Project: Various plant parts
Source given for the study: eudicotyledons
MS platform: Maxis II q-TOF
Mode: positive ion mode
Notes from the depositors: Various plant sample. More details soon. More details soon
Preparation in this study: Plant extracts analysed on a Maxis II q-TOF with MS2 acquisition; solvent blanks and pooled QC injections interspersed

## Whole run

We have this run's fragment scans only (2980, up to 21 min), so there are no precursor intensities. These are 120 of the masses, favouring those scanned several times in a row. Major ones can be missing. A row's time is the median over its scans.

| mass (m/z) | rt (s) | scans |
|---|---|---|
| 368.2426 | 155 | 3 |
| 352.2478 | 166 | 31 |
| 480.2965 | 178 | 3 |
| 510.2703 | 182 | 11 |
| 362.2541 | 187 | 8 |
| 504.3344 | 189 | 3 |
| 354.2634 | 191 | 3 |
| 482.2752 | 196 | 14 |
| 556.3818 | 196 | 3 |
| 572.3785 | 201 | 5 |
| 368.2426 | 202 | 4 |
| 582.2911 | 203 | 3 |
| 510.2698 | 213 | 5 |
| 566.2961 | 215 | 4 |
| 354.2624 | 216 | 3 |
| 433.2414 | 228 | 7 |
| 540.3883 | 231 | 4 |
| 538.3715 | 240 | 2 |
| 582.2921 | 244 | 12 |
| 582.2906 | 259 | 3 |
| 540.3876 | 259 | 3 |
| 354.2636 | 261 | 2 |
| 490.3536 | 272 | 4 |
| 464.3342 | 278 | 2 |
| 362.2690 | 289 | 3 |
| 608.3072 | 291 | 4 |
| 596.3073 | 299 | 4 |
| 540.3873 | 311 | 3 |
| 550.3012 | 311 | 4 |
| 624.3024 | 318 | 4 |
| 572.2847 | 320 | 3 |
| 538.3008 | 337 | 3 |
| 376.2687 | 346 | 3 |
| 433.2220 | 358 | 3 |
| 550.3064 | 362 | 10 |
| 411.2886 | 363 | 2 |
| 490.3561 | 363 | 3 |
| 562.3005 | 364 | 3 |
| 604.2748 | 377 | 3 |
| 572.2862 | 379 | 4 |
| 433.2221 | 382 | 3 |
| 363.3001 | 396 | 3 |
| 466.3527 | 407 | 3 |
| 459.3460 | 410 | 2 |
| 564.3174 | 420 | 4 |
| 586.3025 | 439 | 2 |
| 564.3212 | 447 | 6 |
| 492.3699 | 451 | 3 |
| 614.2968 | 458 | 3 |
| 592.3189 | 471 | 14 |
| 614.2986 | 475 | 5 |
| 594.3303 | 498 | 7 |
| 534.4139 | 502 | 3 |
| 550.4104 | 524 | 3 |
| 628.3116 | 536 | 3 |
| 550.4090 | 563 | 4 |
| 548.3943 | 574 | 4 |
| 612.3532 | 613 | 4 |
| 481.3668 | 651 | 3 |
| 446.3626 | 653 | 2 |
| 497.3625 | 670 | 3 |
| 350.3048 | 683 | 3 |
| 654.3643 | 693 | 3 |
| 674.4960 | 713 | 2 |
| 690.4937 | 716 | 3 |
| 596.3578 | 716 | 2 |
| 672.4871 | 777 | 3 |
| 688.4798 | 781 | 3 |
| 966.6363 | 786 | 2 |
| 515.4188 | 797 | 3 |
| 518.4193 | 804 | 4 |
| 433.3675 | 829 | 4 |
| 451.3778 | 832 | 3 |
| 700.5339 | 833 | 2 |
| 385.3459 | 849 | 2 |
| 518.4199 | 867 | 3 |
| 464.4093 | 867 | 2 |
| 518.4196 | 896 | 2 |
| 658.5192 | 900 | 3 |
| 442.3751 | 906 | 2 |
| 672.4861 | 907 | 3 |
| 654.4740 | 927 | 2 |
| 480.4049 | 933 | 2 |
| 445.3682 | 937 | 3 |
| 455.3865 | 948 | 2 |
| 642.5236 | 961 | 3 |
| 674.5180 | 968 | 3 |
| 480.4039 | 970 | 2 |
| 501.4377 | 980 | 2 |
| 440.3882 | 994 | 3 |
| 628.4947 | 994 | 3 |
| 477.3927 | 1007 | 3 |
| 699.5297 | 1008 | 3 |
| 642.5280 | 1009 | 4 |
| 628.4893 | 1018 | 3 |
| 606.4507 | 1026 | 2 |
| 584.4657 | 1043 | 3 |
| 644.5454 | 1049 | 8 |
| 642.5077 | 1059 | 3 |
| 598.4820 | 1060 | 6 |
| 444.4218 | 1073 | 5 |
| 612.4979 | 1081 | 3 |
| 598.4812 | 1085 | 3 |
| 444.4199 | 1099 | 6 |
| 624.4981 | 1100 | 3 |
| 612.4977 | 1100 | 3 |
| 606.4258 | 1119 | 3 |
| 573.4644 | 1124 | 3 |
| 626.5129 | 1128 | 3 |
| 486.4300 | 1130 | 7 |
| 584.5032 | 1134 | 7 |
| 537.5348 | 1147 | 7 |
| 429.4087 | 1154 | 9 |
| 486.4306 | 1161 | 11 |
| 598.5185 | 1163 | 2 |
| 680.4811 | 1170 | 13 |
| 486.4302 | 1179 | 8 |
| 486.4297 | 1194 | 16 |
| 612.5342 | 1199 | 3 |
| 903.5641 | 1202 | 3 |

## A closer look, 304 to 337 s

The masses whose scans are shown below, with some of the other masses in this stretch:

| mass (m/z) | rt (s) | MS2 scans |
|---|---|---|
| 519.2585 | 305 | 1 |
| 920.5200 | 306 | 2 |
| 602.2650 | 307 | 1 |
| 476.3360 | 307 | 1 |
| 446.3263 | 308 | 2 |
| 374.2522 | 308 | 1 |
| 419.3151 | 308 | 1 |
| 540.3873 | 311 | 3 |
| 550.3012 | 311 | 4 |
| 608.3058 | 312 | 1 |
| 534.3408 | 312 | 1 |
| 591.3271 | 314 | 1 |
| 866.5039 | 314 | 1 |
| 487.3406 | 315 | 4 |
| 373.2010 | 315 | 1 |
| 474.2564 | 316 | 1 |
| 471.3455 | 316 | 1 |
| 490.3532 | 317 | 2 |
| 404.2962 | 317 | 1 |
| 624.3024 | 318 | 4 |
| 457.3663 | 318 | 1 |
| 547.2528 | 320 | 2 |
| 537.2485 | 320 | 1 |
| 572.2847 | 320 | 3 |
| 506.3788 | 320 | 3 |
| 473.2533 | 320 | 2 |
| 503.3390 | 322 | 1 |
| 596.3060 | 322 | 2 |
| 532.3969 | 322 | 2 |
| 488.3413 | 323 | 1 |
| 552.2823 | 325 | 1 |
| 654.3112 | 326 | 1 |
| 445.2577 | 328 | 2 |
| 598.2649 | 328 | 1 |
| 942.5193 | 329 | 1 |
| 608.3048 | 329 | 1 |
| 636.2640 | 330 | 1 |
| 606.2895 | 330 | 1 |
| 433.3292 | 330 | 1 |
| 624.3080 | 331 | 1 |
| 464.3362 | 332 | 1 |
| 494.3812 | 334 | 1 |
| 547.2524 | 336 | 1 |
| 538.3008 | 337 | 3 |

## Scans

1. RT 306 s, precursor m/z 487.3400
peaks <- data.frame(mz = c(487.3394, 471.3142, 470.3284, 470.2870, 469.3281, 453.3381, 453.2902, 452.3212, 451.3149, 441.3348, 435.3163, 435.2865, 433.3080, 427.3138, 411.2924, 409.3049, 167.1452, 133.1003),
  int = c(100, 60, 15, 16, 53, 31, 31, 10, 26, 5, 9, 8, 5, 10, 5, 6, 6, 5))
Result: Ion formula probably C30H47O5+. Estimated probability 0.85.
Chance of each structure for C30H46O5 [M+H]+: Quillaic acid, CC1(C)CCC2(C(=O)O)C(O)CC3(C)C(=CCC4C5(C)CCC(O)C(C)(C=O)C5CCC43C)C2C1 22%; something else 78%
Fragment ions: 133.1003 C10H13+; 409.3049 C28H41O2+; 411.2924 C27H39O3+; 433.3080 C30H41O2+; 435.2865 C29H39O3+; 441.3348 C29H45O3+; 451.3149 C30H43O3+; 469.3281 C30H45O4+; 471.3142 C29H43O5+; 487.3394 C30H47O5+ (precursor)

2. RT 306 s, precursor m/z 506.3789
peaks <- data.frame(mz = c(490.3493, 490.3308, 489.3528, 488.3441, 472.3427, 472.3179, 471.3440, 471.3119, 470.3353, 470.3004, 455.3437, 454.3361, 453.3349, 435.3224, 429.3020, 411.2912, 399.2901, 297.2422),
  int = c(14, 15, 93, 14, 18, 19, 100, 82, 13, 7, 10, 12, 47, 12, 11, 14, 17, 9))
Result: Ion formula probably C30H52NO5+. A better scan would help confirm this. Estimated probability 0.72.
Fragment ions: 297.2422 C18H33O3+; 411.2912 C27H39O3+; 429.3020 C27H41O4+; 435.3224 C30H43O2+; 453.3349 C30H45O3+; 471.3440 C30H47O4+; 472.3427 C29H46NO4+; 489.3528 C30H49O5+; 490.3493 C29H48NO5+

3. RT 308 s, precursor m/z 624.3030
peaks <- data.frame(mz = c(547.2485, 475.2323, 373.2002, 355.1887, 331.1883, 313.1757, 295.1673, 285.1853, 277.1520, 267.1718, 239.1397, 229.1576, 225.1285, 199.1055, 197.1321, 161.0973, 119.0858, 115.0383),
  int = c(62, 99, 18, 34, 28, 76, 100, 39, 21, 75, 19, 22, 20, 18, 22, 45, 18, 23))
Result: The ion is C31H46NO12+. Estimated probability 0.91. Class: Prenol lipids.
Fragment ions: 115.0383 C5H7O3+; 119.0858 C9H11+; 161.0973 C11H13O+; 197.1321 C15H17+; 225.1285 C16H17O+; 229.1576 C16H21O+; 239.1397 C17H19O+; 267.1718 C19H23O+; 285.1853 C19H25O2+; 295.1673 C20H23O2+; 313.1757 C20H25O3+; 331.1883 C20H27O4+; 355.1887 C22H27O4+; 373.2002 C22H29O5+; 475.2323 C26H35O8+; 547.2485 C29H39O10+

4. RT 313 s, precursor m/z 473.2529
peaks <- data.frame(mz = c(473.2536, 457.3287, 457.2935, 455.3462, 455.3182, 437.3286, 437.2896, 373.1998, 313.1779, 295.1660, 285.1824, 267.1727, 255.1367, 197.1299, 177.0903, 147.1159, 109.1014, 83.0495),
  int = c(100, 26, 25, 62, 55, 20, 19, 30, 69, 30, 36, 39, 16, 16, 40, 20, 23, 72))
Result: Ion formula probably C27H37O7+. Estimated probability 0.81.
Fragment ions: 83.0495 C5H7O+; 109.1014 C8H13+; 147.1159 C11H15+; 177.0903 C11H13O2+; 197.1299 C15H17+; 255.1367 C17H19O2+; 267.1727 C19H23O+; 285.1824 C19H25O2+; 295.1660 C20H23O2+; 313.1779 C20H25O3+; 373.1998 C22H29O5+; 473.2536 C27H37O7+ (precursor)

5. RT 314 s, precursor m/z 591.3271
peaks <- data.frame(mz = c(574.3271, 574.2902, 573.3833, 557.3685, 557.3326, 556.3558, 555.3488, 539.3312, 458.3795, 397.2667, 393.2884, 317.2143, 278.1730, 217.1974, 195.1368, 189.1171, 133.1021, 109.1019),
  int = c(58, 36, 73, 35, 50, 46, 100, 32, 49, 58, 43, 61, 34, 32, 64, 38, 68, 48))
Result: Neutral losses: HCl to 555.3488. Fragments with one fitting formula: 109.1019 C8H13+.

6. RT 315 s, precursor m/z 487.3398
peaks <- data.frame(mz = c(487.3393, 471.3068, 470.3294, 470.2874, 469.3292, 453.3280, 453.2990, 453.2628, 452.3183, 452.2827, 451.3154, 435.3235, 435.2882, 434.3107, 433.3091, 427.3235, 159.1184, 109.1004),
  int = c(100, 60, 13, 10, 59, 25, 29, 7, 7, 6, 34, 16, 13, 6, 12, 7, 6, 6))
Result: The ion is C30H47O5+. Estimated probability 0.94.
Fragment ions: 109.1004 C8H13+; 159.1184 C12H15+; 427.3235 C28H43O3+; 433.3091 C30H41O2+; 435.2882 C29H39O3+; 451.3154 C30H43O3+; 453.2990 C29H41O4+; 469.3292 C30H45O4+; 471.3068 C29H43O5+; 487.3393 C30H47O5+ (precursor)

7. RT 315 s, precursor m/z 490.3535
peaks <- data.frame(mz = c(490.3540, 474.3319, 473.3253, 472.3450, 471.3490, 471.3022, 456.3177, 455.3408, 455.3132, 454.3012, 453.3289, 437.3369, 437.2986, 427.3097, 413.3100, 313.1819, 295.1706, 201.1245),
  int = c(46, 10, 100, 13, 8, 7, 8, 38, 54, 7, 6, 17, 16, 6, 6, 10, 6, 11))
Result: Ion formula probably C29H48NO5+. Estimated probability 0.80.
Fragment ions: 455.3132 C29H43O4+; 472.3450 C29H46NO4+; 473.3253 C29H45O5+; 490.3540 C29H48NO5+ (precursor)

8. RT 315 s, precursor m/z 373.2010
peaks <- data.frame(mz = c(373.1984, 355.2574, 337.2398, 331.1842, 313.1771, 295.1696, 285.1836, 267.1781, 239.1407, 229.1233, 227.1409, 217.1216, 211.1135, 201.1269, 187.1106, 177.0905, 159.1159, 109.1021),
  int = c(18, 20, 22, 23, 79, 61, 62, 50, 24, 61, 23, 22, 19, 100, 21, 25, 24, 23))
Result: Ion formula probably C22H29O5+. Estimated probability 0.84.
Fragment ions: 109.1021 C8H13+; 159.1159 C12H15+; 177.0905 C11H13O2+; 187.1106 C13H15O+; 201.1269 C14H17O+; 211.1135 C15H15O+; 217.1216 C14H17O2+; 227.1409 C16H19O+; 229.1233 C15H17O2+; 239.1407 C17H19O+; 285.1836 C19H25O2+; 295.1696 C20H23O2+; 313.1771 C20H25O3+; 373.1984 C22H29O5+ (precursor)

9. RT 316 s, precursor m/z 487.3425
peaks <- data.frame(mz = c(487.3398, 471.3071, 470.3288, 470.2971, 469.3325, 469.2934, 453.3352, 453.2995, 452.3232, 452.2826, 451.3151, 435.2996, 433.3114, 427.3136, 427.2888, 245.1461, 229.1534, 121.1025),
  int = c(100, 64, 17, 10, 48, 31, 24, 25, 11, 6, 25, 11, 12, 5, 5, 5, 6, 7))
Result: Ion formula probably C30H47O5+. Estimated probability 0.85.
Fragment ions: 433.3114 C30H41O2+; 451.3151 C30H43O3+; 453.2995 C29H41O4+; 469.3325 C30H45O4+; 471.3071 C29H43O5+; 487.3398 C30H47O5+ (precursor)

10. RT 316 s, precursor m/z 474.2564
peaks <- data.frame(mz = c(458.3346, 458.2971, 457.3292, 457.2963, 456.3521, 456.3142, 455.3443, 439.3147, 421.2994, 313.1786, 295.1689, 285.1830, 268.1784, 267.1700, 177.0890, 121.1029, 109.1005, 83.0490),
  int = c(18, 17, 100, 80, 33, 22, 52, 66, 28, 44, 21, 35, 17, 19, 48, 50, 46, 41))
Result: Ion formula probably C27H37O7+. The selected precursor is its M+1 isotope peak.

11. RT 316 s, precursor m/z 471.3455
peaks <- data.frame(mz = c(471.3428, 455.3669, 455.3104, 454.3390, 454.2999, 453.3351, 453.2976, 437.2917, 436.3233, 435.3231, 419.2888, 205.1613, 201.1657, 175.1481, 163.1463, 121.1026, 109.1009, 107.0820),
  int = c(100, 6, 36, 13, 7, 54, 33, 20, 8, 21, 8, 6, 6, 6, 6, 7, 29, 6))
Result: The ion is C30H47O4+. Estimated probability 0.92.
Fragment ions: 109.1009 C8H13+; 175.1481 C13H19+; 201.1657 C15H21+; 419.2888 C29H39O2+; 435.3231 C30H43O2+; 453.3351 C30H45O3+; 455.3104 C29H43O4+; 471.3428 C30H47O4+ (precursor)

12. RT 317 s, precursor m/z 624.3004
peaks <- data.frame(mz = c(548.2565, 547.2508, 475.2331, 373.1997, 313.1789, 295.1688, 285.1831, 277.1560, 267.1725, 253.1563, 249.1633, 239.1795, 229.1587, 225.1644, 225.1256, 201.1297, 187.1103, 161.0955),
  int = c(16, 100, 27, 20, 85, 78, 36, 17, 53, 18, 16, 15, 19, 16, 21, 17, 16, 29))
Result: C31H46NO12+; most likely C31H42O12 as [M+NH4]+. No structure assigned. Estimated probability 0.90.
Fragment ions: 161.0955 C11H13O+; 187.1103 C13H15O+; 225.1256 C16H17O+; 225.1644 C17H21+; 229.1587 C16H21O+; 239.1795 C18H23+; 249.1633 C19H21+; 253.1563 C18H21O+; 267.1725 C19H23O+; 277.1560 C20H21O+; 285.1831 C19H25O2+; 295.1688 C20H23O2+; 313.1789 C20H25O3+; 373.1997 C22H29O5+; 475.2331 C26H35O8+; 547.2508 C29H39O10+

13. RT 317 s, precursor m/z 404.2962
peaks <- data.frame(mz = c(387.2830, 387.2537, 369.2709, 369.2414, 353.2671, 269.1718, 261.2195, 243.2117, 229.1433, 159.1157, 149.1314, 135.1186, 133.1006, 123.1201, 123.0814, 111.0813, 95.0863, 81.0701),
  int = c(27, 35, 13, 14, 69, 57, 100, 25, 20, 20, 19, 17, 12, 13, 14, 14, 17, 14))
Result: C21H42NO6+; most likely C21H38O6 as [M+NH4]+. No structure assigned. A better scan would help confirm this. Estimated probability 0.78.
Fragment ions: 81.0701 C6H9+; 95.0863 C7H11+; 111.0813 C7H11O+; 123.0814 C8H11O+; 133.1006 C10H13+; 159.1157 C12H15+; 229.1433 C12H21O4+; 243.2117 C18H27+; 261.2195 C18H29O+

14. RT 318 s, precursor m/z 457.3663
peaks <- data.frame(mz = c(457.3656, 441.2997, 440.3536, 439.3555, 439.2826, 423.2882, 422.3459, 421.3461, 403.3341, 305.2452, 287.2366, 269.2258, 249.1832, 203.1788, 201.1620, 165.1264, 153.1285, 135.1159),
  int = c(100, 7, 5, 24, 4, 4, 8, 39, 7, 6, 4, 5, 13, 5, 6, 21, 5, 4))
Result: C30H49O3+; most likely C30H48O3 as [M+H]+. No structure assigned. Estimated probability 0.86.
Fragment ions: 153.1285 C10H17O+; 165.1264 C11H17O+; 201.1620 C15H21+; 249.1832 C16H25O2+; 269.2258 C20H29+; 287.2366 C20H31O+; 305.2452 C20H33O2+; 403.3341 C30H43+; 421.3461 C30H45O+; 439.3555 C30H47O2+; 457.3656 C30H49O3+ (precursor)

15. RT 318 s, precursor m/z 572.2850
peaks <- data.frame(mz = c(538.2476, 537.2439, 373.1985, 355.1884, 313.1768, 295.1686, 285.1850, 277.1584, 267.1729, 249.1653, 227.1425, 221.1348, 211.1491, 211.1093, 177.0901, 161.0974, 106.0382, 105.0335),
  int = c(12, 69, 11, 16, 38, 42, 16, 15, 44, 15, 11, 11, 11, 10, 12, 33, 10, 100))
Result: C31H42NO9+; most likely C31H38O9 as [M+NH4]+. No structure assigned. Estimated probability 0.96.
Fragment ions: 105.0335 C7H5O+; 161.0974 C11H13O+; 177.0901 C11H13O2+; 211.1093 C15H15O+; 211.1491 C16H19+; 227.1425 C16H19O+; 249.1653 C19H21+; 267.1729 C19H23O+; 277.1584 C20H21O+; 285.1850 C19H25O2+; 295.1686 C20H23O2+; 313.1768 C20H25O3+; 355.1884 C22H27O4+; 373.1985 C22H29O5+; 537.2439 C31H37O8+

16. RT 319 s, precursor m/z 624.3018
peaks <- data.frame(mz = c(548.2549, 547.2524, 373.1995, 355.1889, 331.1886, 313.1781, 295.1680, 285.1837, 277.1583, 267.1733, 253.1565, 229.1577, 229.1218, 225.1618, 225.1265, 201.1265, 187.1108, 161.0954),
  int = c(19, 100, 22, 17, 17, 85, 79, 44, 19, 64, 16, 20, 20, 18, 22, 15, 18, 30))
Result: C31H46NO12+; most likely C31H42O12 as [M+NH4]+. No structure assigned. Estimated probability 0.91. Class: Prenol lipids.
Fragment ions: 161.0954 C11H13O+; 187.1108 C13H15O+; 201.1265 C14H17O+; 225.1265 C16H17O+; 225.1618 C17H21+; 229.1218 C15H17O2+; 229.1577 C16H21O+; 253.1565 C18H21O+; 267.1733 C19H23O+; 277.1583 C20H21O+; 285.1837 C19H25O2+; 295.1680 C20H23O2+; 313.1781 C20H25O3+; 331.1886 C20H27O4+; 355.1889 C22H27O4+; 373.1995 C22H29O5+; 547.2524 C29H39O10+

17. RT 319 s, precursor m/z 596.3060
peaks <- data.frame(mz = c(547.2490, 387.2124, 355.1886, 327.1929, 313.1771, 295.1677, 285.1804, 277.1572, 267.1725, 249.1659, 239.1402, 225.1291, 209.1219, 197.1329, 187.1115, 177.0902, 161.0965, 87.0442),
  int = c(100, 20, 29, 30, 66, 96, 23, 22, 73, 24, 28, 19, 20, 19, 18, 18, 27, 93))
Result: C30H46NO11+; most likely C30H42O11 as [M+NH4]+. No structure assigned. Estimated probability 0.71.
Fragment ions: 87.0442 C4H7O2+; 161.0965 C11H13O+; 177.0902 C11H13O2+; 187.1115 C13H15O+; 197.1329 C15H17+; 225.1291 C16H17O+; 239.1402 C17H19O+; 249.1659 C19H21+; 267.1725 C19H23O+; 277.1572 C20H21O+; 295.1677 C20H23O2+; 313.1771 C20H25O3+; 327.1929 C21H27O3+; 355.1886 C22H27O4+; 387.2124 C23H31O5+; 547.2490 C29H39O10+

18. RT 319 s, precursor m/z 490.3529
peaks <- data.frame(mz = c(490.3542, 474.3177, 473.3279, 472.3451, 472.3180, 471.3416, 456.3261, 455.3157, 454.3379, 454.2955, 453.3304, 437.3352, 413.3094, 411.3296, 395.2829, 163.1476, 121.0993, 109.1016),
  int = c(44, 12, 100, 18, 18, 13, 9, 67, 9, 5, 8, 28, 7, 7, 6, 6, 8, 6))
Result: C29H48NO5+; most likely C29H44O5 as [M+NH4]+. No structure assigned. Estimated probability 0.83.
Fragment ions: 109.1016 C8H13+; 411.3296 C28H43O2+; 455.3157 C29H43O4+; 472.3451 C29H46NO4+; 473.3279 C29H45O5+; 474.3177 C28H44NO5+; 490.3542 C29H48NO5+ (precursor)

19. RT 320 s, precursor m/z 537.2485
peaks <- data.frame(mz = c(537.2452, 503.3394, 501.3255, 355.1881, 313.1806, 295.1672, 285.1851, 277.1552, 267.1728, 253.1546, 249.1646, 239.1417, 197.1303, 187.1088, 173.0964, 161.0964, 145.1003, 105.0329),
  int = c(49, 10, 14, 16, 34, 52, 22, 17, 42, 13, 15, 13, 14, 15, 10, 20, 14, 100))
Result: The ion is C31H37O8+. Estimated probability 0.98.
Fragment ions: 105.0329 C7H5O+; 145.1003 C11H13+; 161.0964 C11H13O+; 173.0964 C12H13O+; 197.1303 C15H17+; 239.1417 C17H19O+; 249.1646 C19H21+; 267.1728 C19H23O+; 277.1552 C20H21O+; 285.1851 C19H25O2+; 295.1672 C20H23O2+; 313.1806 C20H25O3+; 355.1881 C22H27O4+; 537.2452 C31H37O8+ (precursor)

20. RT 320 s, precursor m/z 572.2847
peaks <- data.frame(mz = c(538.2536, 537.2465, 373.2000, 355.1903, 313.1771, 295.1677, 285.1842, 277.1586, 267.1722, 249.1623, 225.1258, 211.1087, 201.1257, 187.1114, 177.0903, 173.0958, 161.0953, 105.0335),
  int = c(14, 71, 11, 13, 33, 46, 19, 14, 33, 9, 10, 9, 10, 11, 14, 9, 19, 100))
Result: C31H42NO9+; most likely C31H38O9 as [M+NH4]+. No structure assigned. Estimated probability 0.99.
Fragment ions: 105.0335 C7H5O+; 161.0953 C11H13O+; 173.0958 C12H13O+; 177.0903 C11H13O2+; 187.1114 C13H15O+; 201.1257 C14H17O+; 225.1258 C16H17O+; 249.1623 C19H21+; 267.1722 C19H23O+; 277.1586 C20H21O+; 285.1842 C19H25O2+; 295.1677 C20H23O2+; 313.1771 C20H25O3+; 355.1903 C22H27O4+; 373.2000 C22H29O5+; 537.2465 C31H37O8+

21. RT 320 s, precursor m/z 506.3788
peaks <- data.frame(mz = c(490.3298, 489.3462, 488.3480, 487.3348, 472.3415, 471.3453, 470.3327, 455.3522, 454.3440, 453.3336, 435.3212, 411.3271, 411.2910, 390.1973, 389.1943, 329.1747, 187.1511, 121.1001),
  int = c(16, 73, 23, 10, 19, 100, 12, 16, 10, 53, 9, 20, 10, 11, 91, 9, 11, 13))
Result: Ion formula probably C30H52NO5+. A better scan would help confirm this. Estimated probability 0.72.
Fragment ions: 411.2910 C27H39O3+; 411.3271 C28H43O2+; 435.3212 C30H43O2+; 453.3336 C30H45O3+; 471.3453 C30H47O4+; 472.3415 C29H46NO4+

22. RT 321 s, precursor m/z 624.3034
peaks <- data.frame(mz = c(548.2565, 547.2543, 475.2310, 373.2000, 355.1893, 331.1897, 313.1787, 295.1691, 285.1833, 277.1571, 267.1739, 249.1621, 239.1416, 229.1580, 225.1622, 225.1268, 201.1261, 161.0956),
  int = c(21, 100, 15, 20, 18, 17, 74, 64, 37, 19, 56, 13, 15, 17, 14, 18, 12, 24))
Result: C31H46NO12+; most likely C31H42O12 as [M+NH4]+. No structure assigned. Estimated probability 0.91. Class: Prenol lipids.
Fragment ions: 161.0956 C11H13O+; 201.1261 C14H17O+; 225.1268 C16H17O+; 225.1622 C17H21+; 229.1580 C16H21O+; 239.1416 C17H19O+; 249.1621 C19H21+; 267.1739 C19H23O+; 277.1571 C20H21O+; 285.1833 C19H25O2+; 295.1691 C20H23O2+; 313.1787 C20H25O3+; 331.1897 C20H27O4+; 355.1893 C22H27O4+; 373.2000 C22H29O5+; 475.2310 C26H35O8+; 547.2543 C29H39O10+

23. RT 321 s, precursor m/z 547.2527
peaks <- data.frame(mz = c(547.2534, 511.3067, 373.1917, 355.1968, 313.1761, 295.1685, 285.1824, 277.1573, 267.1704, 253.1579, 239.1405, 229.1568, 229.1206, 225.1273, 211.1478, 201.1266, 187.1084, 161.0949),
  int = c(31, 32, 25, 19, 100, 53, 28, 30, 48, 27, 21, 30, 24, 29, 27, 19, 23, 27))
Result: Ion formula probably C29H39O10+. Estimated probability 0.58.
Fragment ions: 161.0949 C11H13O+; 201.1266 C14H17O+; 211.1478 C16H19+; 225.1273 C16H17O+; 229.1206 C15H17O2+; 229.1568 C16H21O+; 239.1405 C17H19O+; 253.1579 C18H21O+; 277.1573 C20H21O+; 285.1824 C19H25O2+; 295.1685 C20H23O2+; 313.1761 C20H25O3+; 355.1968 C15H31O9+; 547.2534 C29H39O10+ (precursor)

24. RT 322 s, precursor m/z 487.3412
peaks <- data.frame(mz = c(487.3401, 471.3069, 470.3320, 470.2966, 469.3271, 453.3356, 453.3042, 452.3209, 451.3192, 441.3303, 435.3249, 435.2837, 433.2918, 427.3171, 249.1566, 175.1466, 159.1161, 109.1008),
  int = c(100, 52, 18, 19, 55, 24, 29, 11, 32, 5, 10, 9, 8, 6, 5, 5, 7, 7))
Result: The ion is C30H47O5+. A better scan would help confirm this. Estimated probability 0.96.
Chance of each structure for C30H46O5 [M+H]+: Cimigenol-3-one, CC1CC2OC3(OC2C(C)(C)O)C1C1(C)CCC24CC25CCC(=O)C(C)(C)C5CCC4C1(C)C3O 10%; Acerinol, CC1CC2OC3(OC2C(C)(C)O)C1C1(C)CCC2=C(CCC4C5(CCC(O5)C4(C)C)C2)C1(C)C3O 4%; CC1CC2OC3(OC2C(C)(C)O)C1C1(C)CCC24CC25CCC(O)C(C)(C)C5CC=C4C1(C)C3O 4%; something else 82%
Fragment ions: 109.1008 C8H13+; 159.1161 C12H15+; 175.1466 C13H19+; 427.3171 C28H43O3+; 433.2918 C26H41O5+; 435.2837 C29H39O3+; 441.3303 C29H45O3+; 451.3192 C30H43O3+; 453.3042 C29H41O4+; 469.3271 C30H45O4+; 471.3069 C29H43O5+; 487.3401 C30H47O5+ (precursor)

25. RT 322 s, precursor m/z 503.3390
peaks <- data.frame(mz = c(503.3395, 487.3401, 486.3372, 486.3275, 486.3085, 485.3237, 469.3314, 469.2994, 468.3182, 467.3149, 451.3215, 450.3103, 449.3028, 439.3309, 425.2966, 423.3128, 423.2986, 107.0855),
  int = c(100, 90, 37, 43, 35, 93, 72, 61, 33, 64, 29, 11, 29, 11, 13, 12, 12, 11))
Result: Ion formula probably C30H47O6+. Estimated probability 0.54.
Fragment ions: 107.0855 C8H11+; 423.3128 C25H43O5+; 449.3028 C30H41O3+; 467.3149 C30H43O4+; 469.2994 C29H41O5+; 485.3237 C30H45O5+; 503.3395 C30H47O6+ (precursor)

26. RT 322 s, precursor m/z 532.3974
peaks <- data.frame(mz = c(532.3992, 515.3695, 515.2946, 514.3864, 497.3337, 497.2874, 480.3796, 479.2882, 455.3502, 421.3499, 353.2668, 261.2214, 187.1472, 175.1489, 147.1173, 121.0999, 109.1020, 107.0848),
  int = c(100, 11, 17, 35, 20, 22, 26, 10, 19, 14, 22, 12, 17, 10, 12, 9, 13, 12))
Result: Ion formula probably C32H54NO5+. Estimated probability 0.78.
Fragment ions: 107.0848 C8H11+; 109.1020 C8H13+; 147.1173 C11H15+; 175.1489 C13H19+; 187.1472 C14H19+; 261.2214 C18H29O+; 353.2668 C21H37O4+; 421.3499 C30H45O+; 455.3502 C30H47O3+; 514.3864 C32H52NO4+; 515.3695 C32H51O5+; 532.3992 C32H54NO5+ (precursor)

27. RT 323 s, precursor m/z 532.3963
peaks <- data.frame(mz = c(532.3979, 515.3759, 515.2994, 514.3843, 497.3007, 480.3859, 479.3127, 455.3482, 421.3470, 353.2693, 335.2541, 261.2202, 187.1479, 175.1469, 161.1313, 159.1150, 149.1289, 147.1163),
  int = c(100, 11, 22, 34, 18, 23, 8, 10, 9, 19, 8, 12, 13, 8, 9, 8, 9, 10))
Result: Ion formula probably C32H54NO5+. A better scan would help confirm this. Estimated probability 0.76.
Fragment ions: 147.1163 C11H15+; 159.1150 C12H15+; 175.1469 C13H19+; 187.1479 C14H19+; 261.2202 C18H29O+; 335.2541 C21H35O3+; 353.2693 C21H37O4+; 421.3470 C30H45O+; 455.3482 C30H47O3+; 514.3843 C32H52NO4+; 515.3759 C32H51O5+; 532.3979 C32H54NO5+ (precursor)

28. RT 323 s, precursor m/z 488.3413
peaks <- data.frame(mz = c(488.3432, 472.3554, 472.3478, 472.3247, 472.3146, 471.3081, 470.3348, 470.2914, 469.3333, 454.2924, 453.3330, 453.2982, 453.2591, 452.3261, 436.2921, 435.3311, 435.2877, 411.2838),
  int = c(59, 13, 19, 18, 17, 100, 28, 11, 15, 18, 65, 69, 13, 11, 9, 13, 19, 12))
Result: Ion formula probably C30H47O5+. The selected precursor is its M+1 isotope peak. Estimated probability 0.64.

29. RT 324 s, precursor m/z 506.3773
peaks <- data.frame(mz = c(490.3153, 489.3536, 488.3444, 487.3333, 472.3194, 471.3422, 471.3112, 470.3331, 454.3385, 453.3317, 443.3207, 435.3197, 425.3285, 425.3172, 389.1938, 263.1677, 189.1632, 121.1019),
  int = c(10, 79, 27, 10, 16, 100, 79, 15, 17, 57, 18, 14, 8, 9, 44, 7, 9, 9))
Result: Ion formula probably C30H52NO5+. A better scan would help confirm this. Estimated probability 0.69.
Fragment ions: 435.3197 C30H43O2+; 453.3317 C30H45O3+; 471.3422 C30H47O4+; 489.3536 C30H49O5+

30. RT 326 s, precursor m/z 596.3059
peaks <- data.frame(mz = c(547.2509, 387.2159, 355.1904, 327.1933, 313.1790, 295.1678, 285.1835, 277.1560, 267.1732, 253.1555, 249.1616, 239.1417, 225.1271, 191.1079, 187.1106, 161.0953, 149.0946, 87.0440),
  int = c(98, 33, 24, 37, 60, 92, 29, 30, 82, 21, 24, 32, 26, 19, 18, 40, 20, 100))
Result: C30H46NO11+; most likely C30H42O11 as [M+NH4]+. No structure assigned. Estimated probability 0.70.
Fragment ions: 87.0440 C4H7O2+; 149.0946 C10H13O+; 161.0953 C11H13O+; 187.1106 C13H15O+; 191.1079 C12H15O2+; 225.1271 C16H17O+; 239.1417 C17H19O+; 249.1616 C19H21+; 253.1555 C18H21O+; 267.1732 C19H23O+; 277.1560 C20H21O+; 285.1835 C19H25O2+; 295.1678 C20H23O2+; 313.1790 C20H25O3+; 327.1933 C21H27O3+; 355.1904 C22H27O4+; 387.2159 C23H31O5+; 547.2509 C29H39O10+

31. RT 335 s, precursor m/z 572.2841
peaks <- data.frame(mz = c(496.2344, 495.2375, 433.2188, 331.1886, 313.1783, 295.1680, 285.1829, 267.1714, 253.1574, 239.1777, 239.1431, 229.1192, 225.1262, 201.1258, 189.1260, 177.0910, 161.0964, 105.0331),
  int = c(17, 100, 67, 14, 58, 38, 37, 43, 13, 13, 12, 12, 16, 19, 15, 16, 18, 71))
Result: C31H42NO9+; most likely C31H38O9 as [M+NH4]+. No structure assigned. Estimated probability 0.93.
Fragment ions: 105.0331 C7H5O+; 161.0964 C11H13O+; 177.0910 C11H13O2+; 189.1260 C13H17O+; 201.1258 C14H17O+; 225.1262 C16H17O+; 229.1192 C15H17O2+; 239.1431 C17H19O+; 239.1777 C18H23+; 253.1574 C18H21O+; 267.1714 C19H23O+; 285.1829 C19H25O2+; 295.1680 C20H23O2+; 313.1783 C20H25O3+; 331.1886 C20H27O4+; 433.2188 C24H33O7+; 495.2375 C29H35O7+; 496.2344 C28H34NO7+

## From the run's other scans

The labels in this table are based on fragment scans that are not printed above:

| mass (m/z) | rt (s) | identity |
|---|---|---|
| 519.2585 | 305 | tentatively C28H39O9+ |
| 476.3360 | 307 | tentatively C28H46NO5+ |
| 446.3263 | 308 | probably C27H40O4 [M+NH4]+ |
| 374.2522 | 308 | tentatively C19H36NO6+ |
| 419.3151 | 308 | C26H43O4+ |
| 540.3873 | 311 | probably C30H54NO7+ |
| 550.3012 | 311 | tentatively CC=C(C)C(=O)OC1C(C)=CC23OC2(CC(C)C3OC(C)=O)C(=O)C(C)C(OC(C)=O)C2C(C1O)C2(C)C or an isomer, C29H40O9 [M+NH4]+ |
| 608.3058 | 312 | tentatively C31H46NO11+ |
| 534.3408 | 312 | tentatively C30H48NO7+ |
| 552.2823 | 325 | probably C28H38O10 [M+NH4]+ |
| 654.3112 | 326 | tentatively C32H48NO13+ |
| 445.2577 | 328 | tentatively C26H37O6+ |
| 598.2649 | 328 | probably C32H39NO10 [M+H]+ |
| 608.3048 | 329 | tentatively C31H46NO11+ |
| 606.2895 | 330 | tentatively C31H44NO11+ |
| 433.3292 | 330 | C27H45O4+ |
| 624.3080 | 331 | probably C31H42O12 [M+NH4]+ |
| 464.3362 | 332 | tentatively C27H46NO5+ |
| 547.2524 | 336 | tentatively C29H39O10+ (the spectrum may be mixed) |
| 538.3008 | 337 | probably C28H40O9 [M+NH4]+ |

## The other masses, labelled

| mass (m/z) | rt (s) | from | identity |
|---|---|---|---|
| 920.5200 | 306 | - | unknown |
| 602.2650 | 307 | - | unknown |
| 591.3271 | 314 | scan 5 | unknown |
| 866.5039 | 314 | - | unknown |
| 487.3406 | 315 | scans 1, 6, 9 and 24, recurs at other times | tentatively C30H47O5+ (perhaps background, or a peak's tail) |
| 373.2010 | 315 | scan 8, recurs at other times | tentatively C22H29O5+ (perhaps background, or a peak's tail) |
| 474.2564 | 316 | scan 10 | perhaps an isotope peak of C27H37O7+ |
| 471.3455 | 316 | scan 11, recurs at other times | C30H47O4+ (perhaps background, or a peak's tail) |
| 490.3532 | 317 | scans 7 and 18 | probably C29H44O5 [M+NH4]+ |
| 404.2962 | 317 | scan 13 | probably C21H38O6 [M+NH4]+ |
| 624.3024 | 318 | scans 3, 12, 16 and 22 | probably C31H42O12 [M+NH4]+ |
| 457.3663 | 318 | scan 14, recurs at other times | probably C30H48O3 [M+H]+ (perhaps background, or a peak's tail) |
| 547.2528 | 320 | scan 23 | tentatively C29H39O10+ |
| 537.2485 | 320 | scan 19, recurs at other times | C31H37O8+ (perhaps background, or a peak's tail) |
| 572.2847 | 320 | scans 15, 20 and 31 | probably C31H38O9 [M+NH4]+ |
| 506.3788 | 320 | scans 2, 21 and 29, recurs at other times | tentatively C30H52NO5+ (perhaps background, or a peak's tail) |
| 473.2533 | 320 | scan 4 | tentatively C27H37O7+ |
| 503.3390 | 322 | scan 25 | tentatively C30H47O6+ |
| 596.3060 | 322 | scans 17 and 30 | probably C30H42O11 [M+NH4]+ |
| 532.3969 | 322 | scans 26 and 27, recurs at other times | tentatively C32H54NO5+ (perhaps background, or a peak's tail) |
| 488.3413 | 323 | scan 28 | perhaps an isotope peak of C30H47O5+ |
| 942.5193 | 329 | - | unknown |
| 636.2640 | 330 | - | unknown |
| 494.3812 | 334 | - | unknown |